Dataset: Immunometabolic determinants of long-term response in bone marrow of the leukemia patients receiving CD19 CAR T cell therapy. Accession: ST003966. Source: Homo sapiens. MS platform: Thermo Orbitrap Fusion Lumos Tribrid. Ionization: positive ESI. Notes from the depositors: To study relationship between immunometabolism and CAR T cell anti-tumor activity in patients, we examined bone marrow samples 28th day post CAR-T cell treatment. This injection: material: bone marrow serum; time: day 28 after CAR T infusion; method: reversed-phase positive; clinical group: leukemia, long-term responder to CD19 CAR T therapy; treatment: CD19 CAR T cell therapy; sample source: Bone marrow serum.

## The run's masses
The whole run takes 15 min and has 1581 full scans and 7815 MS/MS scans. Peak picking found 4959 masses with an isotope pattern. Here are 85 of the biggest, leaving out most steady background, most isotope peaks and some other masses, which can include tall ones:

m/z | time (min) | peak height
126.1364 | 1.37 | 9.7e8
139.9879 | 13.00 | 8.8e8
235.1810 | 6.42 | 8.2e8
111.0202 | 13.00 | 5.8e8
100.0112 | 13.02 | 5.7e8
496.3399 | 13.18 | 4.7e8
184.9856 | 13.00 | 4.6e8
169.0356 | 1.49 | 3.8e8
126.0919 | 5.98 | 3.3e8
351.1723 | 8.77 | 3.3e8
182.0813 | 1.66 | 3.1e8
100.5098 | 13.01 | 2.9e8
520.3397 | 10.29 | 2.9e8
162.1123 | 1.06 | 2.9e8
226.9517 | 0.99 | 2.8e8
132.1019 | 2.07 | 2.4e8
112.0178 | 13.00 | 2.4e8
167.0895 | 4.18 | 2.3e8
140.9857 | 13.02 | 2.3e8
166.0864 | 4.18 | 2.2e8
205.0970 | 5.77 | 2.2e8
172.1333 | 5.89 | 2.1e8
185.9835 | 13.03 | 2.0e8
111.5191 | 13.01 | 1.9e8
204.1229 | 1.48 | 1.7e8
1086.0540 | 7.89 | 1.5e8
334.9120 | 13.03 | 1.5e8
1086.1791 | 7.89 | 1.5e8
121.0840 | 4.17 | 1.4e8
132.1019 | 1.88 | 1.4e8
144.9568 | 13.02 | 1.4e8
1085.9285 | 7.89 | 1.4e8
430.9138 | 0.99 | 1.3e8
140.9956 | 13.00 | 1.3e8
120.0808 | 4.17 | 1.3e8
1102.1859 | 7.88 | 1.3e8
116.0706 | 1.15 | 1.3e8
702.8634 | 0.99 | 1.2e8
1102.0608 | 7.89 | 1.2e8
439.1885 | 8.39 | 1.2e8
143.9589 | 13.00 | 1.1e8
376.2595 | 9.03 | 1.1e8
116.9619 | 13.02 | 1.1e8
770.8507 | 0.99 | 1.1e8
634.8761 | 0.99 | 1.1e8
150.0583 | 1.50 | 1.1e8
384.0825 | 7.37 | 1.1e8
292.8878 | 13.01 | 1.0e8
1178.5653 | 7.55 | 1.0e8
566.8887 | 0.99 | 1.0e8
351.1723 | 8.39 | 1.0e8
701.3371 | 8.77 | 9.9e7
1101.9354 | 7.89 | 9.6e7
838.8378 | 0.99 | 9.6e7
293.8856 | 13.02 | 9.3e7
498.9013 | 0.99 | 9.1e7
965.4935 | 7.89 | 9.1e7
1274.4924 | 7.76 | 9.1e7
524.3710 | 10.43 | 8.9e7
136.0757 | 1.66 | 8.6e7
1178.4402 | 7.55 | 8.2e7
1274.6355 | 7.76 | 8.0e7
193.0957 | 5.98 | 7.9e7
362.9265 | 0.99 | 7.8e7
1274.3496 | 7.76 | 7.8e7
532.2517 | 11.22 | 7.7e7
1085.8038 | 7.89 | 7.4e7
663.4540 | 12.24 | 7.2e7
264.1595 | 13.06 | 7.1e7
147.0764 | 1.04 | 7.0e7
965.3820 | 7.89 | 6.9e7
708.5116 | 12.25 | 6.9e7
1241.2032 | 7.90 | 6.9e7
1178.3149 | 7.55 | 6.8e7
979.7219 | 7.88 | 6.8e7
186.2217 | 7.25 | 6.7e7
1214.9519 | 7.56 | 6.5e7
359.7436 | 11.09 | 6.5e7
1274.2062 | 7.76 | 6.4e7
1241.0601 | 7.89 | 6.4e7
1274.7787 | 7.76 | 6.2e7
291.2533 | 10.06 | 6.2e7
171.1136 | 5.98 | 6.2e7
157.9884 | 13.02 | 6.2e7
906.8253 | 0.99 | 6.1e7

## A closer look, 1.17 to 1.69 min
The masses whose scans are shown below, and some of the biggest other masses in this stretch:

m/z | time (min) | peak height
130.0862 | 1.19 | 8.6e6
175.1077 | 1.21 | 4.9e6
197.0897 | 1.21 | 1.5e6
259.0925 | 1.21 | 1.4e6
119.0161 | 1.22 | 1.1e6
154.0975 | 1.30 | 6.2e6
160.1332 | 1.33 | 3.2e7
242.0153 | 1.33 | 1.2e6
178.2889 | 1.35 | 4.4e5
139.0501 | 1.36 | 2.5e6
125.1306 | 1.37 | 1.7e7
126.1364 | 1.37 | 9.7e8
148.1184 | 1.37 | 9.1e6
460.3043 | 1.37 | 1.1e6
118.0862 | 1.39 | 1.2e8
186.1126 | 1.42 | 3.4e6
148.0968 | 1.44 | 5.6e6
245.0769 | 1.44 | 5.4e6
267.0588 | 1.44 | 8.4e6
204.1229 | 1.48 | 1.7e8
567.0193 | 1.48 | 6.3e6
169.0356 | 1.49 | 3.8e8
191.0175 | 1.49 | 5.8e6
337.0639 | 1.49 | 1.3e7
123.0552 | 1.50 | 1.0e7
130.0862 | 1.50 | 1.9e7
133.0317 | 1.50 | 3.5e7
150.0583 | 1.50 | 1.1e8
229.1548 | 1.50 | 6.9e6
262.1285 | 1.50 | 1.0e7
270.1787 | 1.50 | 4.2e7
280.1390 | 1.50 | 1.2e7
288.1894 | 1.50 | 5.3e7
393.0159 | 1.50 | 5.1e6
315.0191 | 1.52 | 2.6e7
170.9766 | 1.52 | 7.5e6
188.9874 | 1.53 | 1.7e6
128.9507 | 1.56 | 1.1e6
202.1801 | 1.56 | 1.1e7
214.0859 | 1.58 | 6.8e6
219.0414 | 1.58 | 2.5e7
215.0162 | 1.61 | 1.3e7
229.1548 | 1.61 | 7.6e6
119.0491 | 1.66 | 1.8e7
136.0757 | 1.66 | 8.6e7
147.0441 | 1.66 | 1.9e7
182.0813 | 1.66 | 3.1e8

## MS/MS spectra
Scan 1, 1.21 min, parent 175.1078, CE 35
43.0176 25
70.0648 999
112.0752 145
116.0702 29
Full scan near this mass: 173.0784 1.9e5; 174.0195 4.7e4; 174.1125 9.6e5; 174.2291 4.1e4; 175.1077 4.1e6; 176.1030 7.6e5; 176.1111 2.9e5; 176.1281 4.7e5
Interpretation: Likely formula C7H14N2O3 ([M+H]+, ion C7H15N2O3+). (p = 0.98). Class: Carboxylic acids and derivatives.
Annotated peaks:
  112.0752 C6H10NO+
  70.0648 C4H8N+

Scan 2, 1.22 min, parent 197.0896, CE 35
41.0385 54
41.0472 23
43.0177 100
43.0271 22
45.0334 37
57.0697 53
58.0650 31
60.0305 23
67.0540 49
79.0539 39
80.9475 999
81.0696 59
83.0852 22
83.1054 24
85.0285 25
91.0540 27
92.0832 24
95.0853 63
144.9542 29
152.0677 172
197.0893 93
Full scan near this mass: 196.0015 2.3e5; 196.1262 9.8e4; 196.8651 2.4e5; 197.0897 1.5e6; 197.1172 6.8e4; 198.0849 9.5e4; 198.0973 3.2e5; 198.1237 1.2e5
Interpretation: Appears at about the same time as scan 1, and the two masses fit one molecule, C7H14N2O3, as [M+H]+ there and [M+Na]+ here. The ion is then C7H14N2NaO3+.

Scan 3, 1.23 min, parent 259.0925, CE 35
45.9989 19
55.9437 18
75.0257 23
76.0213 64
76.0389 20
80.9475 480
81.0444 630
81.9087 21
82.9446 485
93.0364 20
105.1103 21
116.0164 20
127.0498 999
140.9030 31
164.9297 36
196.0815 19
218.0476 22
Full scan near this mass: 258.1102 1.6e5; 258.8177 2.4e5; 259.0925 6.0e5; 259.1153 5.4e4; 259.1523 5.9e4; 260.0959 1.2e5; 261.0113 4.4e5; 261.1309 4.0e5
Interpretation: Ion formula probably C10H15N2O6+. Another ion of the same compound would help confirm this. (p = 0.87).
Annotated peaks:
  127.0498 C5H7N2O2+
  81.0444 C4H5N2+

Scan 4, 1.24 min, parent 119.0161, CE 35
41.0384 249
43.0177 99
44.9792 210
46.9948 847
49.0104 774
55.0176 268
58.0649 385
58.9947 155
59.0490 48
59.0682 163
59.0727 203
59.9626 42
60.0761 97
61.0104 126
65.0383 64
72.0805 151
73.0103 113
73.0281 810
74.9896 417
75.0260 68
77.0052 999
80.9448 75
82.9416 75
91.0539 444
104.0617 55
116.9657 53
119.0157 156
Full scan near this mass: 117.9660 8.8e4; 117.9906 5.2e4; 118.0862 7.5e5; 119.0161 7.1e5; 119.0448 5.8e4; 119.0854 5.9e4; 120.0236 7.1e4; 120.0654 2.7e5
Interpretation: Losses from the precursor: C2H2O to 77.0052, CH2O2 to 73.0103, C2H4O2 to 58.9947. Low-mass fragments fit 73.0281 C3H5O2+, 55.0176 C3H3O+, 43.0177 C2H3O+, 41.0384 C3H5+.

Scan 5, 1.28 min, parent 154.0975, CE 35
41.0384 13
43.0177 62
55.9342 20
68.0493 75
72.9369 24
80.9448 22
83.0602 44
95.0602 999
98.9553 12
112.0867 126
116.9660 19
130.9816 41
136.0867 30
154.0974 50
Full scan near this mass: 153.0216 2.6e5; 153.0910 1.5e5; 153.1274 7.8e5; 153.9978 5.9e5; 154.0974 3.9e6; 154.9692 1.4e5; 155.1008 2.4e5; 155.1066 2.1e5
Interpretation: [M+H]+ of N-Acetylhistamine (C7H11N3O); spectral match. CC(=O)NCCc1cnc[nH]1. Belongs to Organic acids and derivatives > Carboxylic acids and derivatives.
Annotated peaks:
  154.0974 C7H12N3O+ precursor
  136.0867 C7H10N3+
  112.0867 C5H10N3+
  95.0602 C5H7N2+
  83.0602 C4H7N2+
  68.0493 C4H6N+
  43.0177 C2H3O+
  41.0384 C3H5+

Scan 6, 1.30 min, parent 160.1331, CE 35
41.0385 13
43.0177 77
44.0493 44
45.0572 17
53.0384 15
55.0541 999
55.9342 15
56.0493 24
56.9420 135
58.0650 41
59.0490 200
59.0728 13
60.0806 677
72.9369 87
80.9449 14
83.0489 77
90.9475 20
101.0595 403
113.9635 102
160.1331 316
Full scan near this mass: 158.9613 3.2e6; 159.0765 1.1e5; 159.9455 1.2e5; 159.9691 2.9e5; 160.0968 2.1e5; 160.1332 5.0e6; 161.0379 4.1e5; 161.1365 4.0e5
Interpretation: Composition C8H18NO2+; not identified further. (p = 1.00).
Annotated peaks:
  160.1331 C8H18NO2+ precursor
  101.0595 C5H9O2+
  83.0489 C5H7O+
  60.0806 C3H10N+
  59.0490 C3H7O+
  58.0650 C3H8N+
  55.0541 C4H7+
  44.0493 C2H6N+
  43.0177 C2H3O+

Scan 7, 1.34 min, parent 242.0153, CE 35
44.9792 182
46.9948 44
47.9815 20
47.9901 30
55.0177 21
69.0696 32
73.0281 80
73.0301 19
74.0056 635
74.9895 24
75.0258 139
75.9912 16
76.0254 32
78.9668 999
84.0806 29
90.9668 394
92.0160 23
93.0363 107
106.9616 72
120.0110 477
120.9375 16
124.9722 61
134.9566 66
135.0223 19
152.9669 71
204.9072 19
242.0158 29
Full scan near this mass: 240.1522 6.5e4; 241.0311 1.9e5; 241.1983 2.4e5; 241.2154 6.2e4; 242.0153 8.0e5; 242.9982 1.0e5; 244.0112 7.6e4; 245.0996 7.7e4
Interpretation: Likely 3-Mercaptolactate-cysteine disulfide, NC(CSSCC(O)C(=O)O)C(=O)O (C6H11NO5S2, [M+H]+). (p = 0.71). Class: Carboxylic acids and derivatives.
Possible structures for C6H11NO5S2 [M+H]+ (probability):
  0.71 3-Mercaptolactate-cysteine disulfide, NC(CSSCC(O)C(=O)O)C(=O)O
  0.29 none of these
Annotated peaks:
  242.0158 C6H12NO5S2+ precursor
  152.9669 C3H5O3S2+
  134.9566 C3H3O2S2+
  124.9722 C2H5O2S2+
  120.0110 C3H6NO2S+
  106.9616 C2H3OS2+
  93.0363 C3H9OS+
  90.9668 C2H3S2+
  78.9668 CH3S2+
  75.0258 C3H7S+
  74.0056 C2H4NS+
  73.0281 C3H5O2+
  46.9948 CH3S+
  44.9792 CHS+

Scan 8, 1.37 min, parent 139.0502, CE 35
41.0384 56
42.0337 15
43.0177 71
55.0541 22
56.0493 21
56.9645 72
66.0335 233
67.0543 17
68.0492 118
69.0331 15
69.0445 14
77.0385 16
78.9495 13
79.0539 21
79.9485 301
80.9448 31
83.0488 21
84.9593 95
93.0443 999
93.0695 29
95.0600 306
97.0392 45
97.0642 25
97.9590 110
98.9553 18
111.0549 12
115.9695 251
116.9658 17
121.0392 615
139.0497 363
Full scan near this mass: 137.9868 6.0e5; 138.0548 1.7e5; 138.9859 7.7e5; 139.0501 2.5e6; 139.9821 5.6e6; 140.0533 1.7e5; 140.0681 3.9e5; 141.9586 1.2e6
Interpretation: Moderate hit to Urocanic acid, O=C(O)C=Cc1c[nH]cn1; C6H6N2O2 as [M+H]+. The formula is firmer than the structure. Belongs to Organoheterocyclic compounds / Azoles.
Annotated peaks:
  139.0497 C6H7N2O2+ precursor
  121.0392 C6H5N2O+
  97.0392 C4H5N2O+
  95.0600 C5H7N2+
  93.0443 C5H5N2+
  69.0445 C3H5N2+
  68.0492 C4H6N+
  66.0335 C4H4N+
  41.0384 C3H5+

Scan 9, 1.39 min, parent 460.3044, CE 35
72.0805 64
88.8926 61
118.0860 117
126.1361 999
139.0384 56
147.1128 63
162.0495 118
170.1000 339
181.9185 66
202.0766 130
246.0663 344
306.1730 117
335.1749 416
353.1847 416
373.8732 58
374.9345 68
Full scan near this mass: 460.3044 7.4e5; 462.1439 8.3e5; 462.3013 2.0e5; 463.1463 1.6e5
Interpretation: Low-mass fragments fit 147.1128 C6H15N2O2+, 139.0384 C7H7O3+, 118.0860 C5H12NO2+, 72.0805 C4H10N+.

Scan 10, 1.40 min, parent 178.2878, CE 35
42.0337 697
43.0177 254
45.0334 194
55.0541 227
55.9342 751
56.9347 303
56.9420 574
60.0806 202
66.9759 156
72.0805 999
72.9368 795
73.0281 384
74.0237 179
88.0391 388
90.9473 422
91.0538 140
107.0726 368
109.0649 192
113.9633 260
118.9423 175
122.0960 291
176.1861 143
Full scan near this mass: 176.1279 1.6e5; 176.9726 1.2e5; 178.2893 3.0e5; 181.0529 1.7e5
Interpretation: No confident match or formula.

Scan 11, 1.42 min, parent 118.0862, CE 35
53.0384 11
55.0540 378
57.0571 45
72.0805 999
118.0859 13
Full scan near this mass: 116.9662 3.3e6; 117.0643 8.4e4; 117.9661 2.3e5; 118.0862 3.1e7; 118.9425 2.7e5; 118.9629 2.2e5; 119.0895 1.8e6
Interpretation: Composition C5H12NO2+; not identified further. (p = 1.00). Class: Carboxylic acids and derivatives.
Annotated peaks:
  118.0859 C5H12NO2+ precursor
  72.0805 C4H10N+
  55.0540 C4H7+

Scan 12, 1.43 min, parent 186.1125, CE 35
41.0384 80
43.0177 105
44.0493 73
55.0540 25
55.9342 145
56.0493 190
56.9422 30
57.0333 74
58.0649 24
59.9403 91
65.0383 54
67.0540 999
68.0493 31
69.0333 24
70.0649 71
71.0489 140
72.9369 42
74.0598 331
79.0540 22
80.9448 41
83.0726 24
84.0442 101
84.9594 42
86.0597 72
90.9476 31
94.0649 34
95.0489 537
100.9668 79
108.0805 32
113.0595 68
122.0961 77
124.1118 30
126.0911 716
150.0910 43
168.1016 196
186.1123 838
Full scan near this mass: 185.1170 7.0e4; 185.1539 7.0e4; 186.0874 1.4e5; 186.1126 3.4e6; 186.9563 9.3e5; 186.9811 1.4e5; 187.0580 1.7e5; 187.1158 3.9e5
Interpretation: Composition C9H16NO3+; not identified further. (p = 1.00).
Annotated peaks:
  186.1123 C9H16NO3+ precursor
  168.1016 C9H14NO2+
  150.0910 C9H12NO+
  126.0911 C7H12NO+
  122.0961 C8H12N+
  113.0595 C6H9O2+
  95.0489 C6H7O+
  86.0597 C4H8NO+
  84.0442 C4H6NO+
  74.0598 C3H8NO+
  71.0489 C4H7O+
  70.0649 C4H8N+
  67.0540 C5H7+
  65.0383 C5H5+
  57.0333 C3H5O+
  56.0493 C3H6N+
  44.0493 C2H6N+
  43.0177 C2H3O+
  41.0384 C3H5+

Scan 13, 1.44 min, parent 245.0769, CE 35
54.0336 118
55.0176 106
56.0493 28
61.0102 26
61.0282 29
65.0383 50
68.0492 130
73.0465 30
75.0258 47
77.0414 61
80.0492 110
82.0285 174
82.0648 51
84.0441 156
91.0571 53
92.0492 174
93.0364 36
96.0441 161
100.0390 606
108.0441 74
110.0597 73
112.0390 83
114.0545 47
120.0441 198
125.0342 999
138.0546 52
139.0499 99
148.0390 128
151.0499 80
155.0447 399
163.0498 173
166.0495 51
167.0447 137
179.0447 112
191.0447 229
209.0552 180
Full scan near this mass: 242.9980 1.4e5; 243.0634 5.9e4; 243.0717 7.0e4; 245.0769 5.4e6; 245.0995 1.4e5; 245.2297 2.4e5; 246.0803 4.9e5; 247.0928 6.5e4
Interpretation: Tentative: Pseudouridine (C9H12N2O6, [M+H]+), O=c1[nH]c(=O)[nH]cc1C1OC(CO)C(O)C1O, or a close isomer. (Nucleoside and nucleotide analogues).
Annotated peaks:
  191.0447 C9H7N2O3+
  179.0447 C8H7N2O3+
  167.0447 C7H7N2O3+
  166.0495 C8H8NO3+
  163.0498 C8H7N2O2+
  155.0447 C6H7N2O3+
  151.0499 C7H7N2O2+
  148.0390 C8H6NO2+
  139.0499 C6H7N2O2+
  138.0546 C7H8NO2+
  125.0342 C5H5N2O2+
  120.0441 C7H6NO+
  112.0390 C5H6NO2+
  110.0597 C6H8NO+
  108.0441 C6H6NO+
  96.0441 C5H6NO+
  92.0492 C6H6N+
  84.0441 C4H6NO+
  82.0648 C5H8N+
  82.0285 C4H4NO+
  80.0492 C5H6N+
  68.0492 C4H6N+
  61.0282 C2H5O2+
  55.0176 C3H3O+
  54.0336 C3H4N+

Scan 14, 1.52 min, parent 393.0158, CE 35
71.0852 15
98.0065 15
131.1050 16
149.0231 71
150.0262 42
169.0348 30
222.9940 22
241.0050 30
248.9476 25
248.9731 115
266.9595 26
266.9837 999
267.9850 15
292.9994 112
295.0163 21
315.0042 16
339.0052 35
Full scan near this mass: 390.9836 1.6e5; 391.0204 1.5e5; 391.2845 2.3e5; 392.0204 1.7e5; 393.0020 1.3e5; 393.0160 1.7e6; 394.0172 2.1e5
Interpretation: Ranked ion formulas (unconfirmed): C10H9N4O13+, score 0.78. If right, neutral C10H8N4O13, [M+H]+. Under C10H9N4O13+: peaks explained: 292.9994 C6H5N4O10+, 266.9837 C4H3N4O10+, 248.9731 C4HN4O9+, 149.0231 C8H5O3+.

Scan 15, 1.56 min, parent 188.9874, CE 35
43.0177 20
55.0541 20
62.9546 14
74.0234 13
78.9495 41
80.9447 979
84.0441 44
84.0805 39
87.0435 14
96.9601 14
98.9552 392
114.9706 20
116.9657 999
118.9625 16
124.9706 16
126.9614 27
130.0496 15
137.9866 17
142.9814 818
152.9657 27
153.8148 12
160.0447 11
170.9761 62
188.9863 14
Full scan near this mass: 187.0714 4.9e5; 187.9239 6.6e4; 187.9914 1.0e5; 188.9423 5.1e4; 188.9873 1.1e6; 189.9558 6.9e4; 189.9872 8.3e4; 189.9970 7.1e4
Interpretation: Reads as inorganic or metal-containing ion. (p = 0.80)

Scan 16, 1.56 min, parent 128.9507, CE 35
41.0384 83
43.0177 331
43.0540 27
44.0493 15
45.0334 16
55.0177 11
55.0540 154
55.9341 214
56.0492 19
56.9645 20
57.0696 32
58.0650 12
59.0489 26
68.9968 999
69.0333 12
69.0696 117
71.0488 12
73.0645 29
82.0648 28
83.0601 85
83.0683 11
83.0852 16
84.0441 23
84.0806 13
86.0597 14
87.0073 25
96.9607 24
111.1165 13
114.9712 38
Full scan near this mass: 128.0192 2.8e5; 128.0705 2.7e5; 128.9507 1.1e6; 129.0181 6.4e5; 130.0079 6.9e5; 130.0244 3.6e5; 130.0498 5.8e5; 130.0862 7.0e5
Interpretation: Ion formula probably C2H3Cl2O2+. This spectrum alone may not be enough to confirm it. Much of the strong signal is not assigned to this ion. The spectrum may be mixed.

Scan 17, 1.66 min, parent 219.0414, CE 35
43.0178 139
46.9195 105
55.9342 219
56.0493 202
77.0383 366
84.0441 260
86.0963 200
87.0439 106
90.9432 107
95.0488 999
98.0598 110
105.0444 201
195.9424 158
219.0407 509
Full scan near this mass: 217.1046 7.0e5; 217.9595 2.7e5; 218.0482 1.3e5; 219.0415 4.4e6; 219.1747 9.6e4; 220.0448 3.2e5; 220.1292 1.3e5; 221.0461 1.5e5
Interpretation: Low-mass fragments fit 105.0444 C6H5N2+, 98.0598 C5H8NO+, 95.0488 C6H7O+, 87.0439 C4H7O2+, 84.0441 C4H6NO+, 77.0383 C6H5+, 56.0493 C3H6N+, 43.0178 C2H3O+. Commonly read as 84.0441 (glutamate or glutamine fragment), though other structures fit.

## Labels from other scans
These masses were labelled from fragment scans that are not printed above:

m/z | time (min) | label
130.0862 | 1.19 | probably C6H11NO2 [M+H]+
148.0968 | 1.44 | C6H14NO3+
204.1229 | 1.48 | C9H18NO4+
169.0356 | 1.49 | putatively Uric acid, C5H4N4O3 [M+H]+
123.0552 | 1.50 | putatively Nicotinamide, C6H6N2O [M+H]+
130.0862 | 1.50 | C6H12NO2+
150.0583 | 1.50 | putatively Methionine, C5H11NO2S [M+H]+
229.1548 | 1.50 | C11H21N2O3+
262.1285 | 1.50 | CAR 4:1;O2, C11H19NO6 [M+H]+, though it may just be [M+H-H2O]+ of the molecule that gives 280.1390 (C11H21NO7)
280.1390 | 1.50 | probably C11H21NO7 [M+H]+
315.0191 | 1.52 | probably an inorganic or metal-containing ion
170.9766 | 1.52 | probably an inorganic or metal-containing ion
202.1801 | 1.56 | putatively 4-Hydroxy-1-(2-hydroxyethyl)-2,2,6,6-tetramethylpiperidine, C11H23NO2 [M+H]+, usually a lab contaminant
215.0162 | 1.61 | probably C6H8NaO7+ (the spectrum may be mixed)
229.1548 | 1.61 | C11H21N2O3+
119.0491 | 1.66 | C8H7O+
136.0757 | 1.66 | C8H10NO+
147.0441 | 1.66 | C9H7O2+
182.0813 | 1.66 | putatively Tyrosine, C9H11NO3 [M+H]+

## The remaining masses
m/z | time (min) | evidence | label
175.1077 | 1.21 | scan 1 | probably C7H14N2O3 [M+H]+
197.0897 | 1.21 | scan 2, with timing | probably [M+Na]+ of the molecule that gives 175.1077 (C7H14N2O3)
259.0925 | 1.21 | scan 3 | tentatively C10H15N2O6+
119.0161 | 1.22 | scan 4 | unknown
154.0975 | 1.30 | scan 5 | putatively N-Acetylhistamine, C7H11N3O [M+H]+
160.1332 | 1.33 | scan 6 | C8H18NO2+
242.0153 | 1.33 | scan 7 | likely 3-Mercaptolactate-cysteine disulfide, C6H11NO5S2 [M+H]+
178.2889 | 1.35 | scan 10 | unknown
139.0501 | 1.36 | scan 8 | tentatively Urocanic acid or an isomer, C6H6N2O2 [M+H]+
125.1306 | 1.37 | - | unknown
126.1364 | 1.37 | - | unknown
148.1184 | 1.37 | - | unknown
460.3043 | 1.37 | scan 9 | unknown
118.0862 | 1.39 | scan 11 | C5H12NO2+
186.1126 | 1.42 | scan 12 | C9H16NO3+
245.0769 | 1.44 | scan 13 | tentatively Pseudouridine or an isomer, C9H12N2O6 [M+H]+
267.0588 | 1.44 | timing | probably [M+Na]+ of the molecule that gives 245.0769 (tentatively Pseudouridine or an isomer)
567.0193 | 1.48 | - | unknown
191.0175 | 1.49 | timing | probably [M+Na]+ of the molecule that gives 169.0356 (putatively Uric acid)
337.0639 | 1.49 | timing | probably [2M+H]+ of the molecule that gives 169.0356 (putatively Uric acid)
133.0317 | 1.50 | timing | probably [M+H-NH3]+ of the molecule that gives 150.0583 (putatively Methionine)
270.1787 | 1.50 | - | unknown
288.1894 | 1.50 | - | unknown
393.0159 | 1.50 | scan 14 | unknown
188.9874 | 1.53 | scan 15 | probably an inorganic or metal-containing ion
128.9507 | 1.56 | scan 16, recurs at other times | tentatively C2H3Cl2O2+ (the spectrum may be mixed) (perhaps background, or a peak's tail)
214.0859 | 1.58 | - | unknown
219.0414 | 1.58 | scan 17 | unknown

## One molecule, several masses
- At 1.21 min, 2 masses probably come from one molecule, C7H14N2O3: 175.1077 [M+H]+ and 197.0897 [M+Na]+.
- At 1.44 min, 2 masses probably come from one molecule, tentatively Pseudouridine or an isomer (C9H12N2O6): 245.0769 [M+H]+ and 267.0588 [M+Na]+.
- At 1.49 min, 3 masses probably come from one molecule, putatively Uric acid (C5H4N4O3): 169.0356 [M+H]+, 191.0175 [M+Na]+ and 337.0639 [2M+H]+.
- At 1.50 min, 2 masses probably come from one molecule, putatively Methionine (C5H11NO2S): 150.0583 [M+H]+ and 133.0317 [M+H-NH3]+.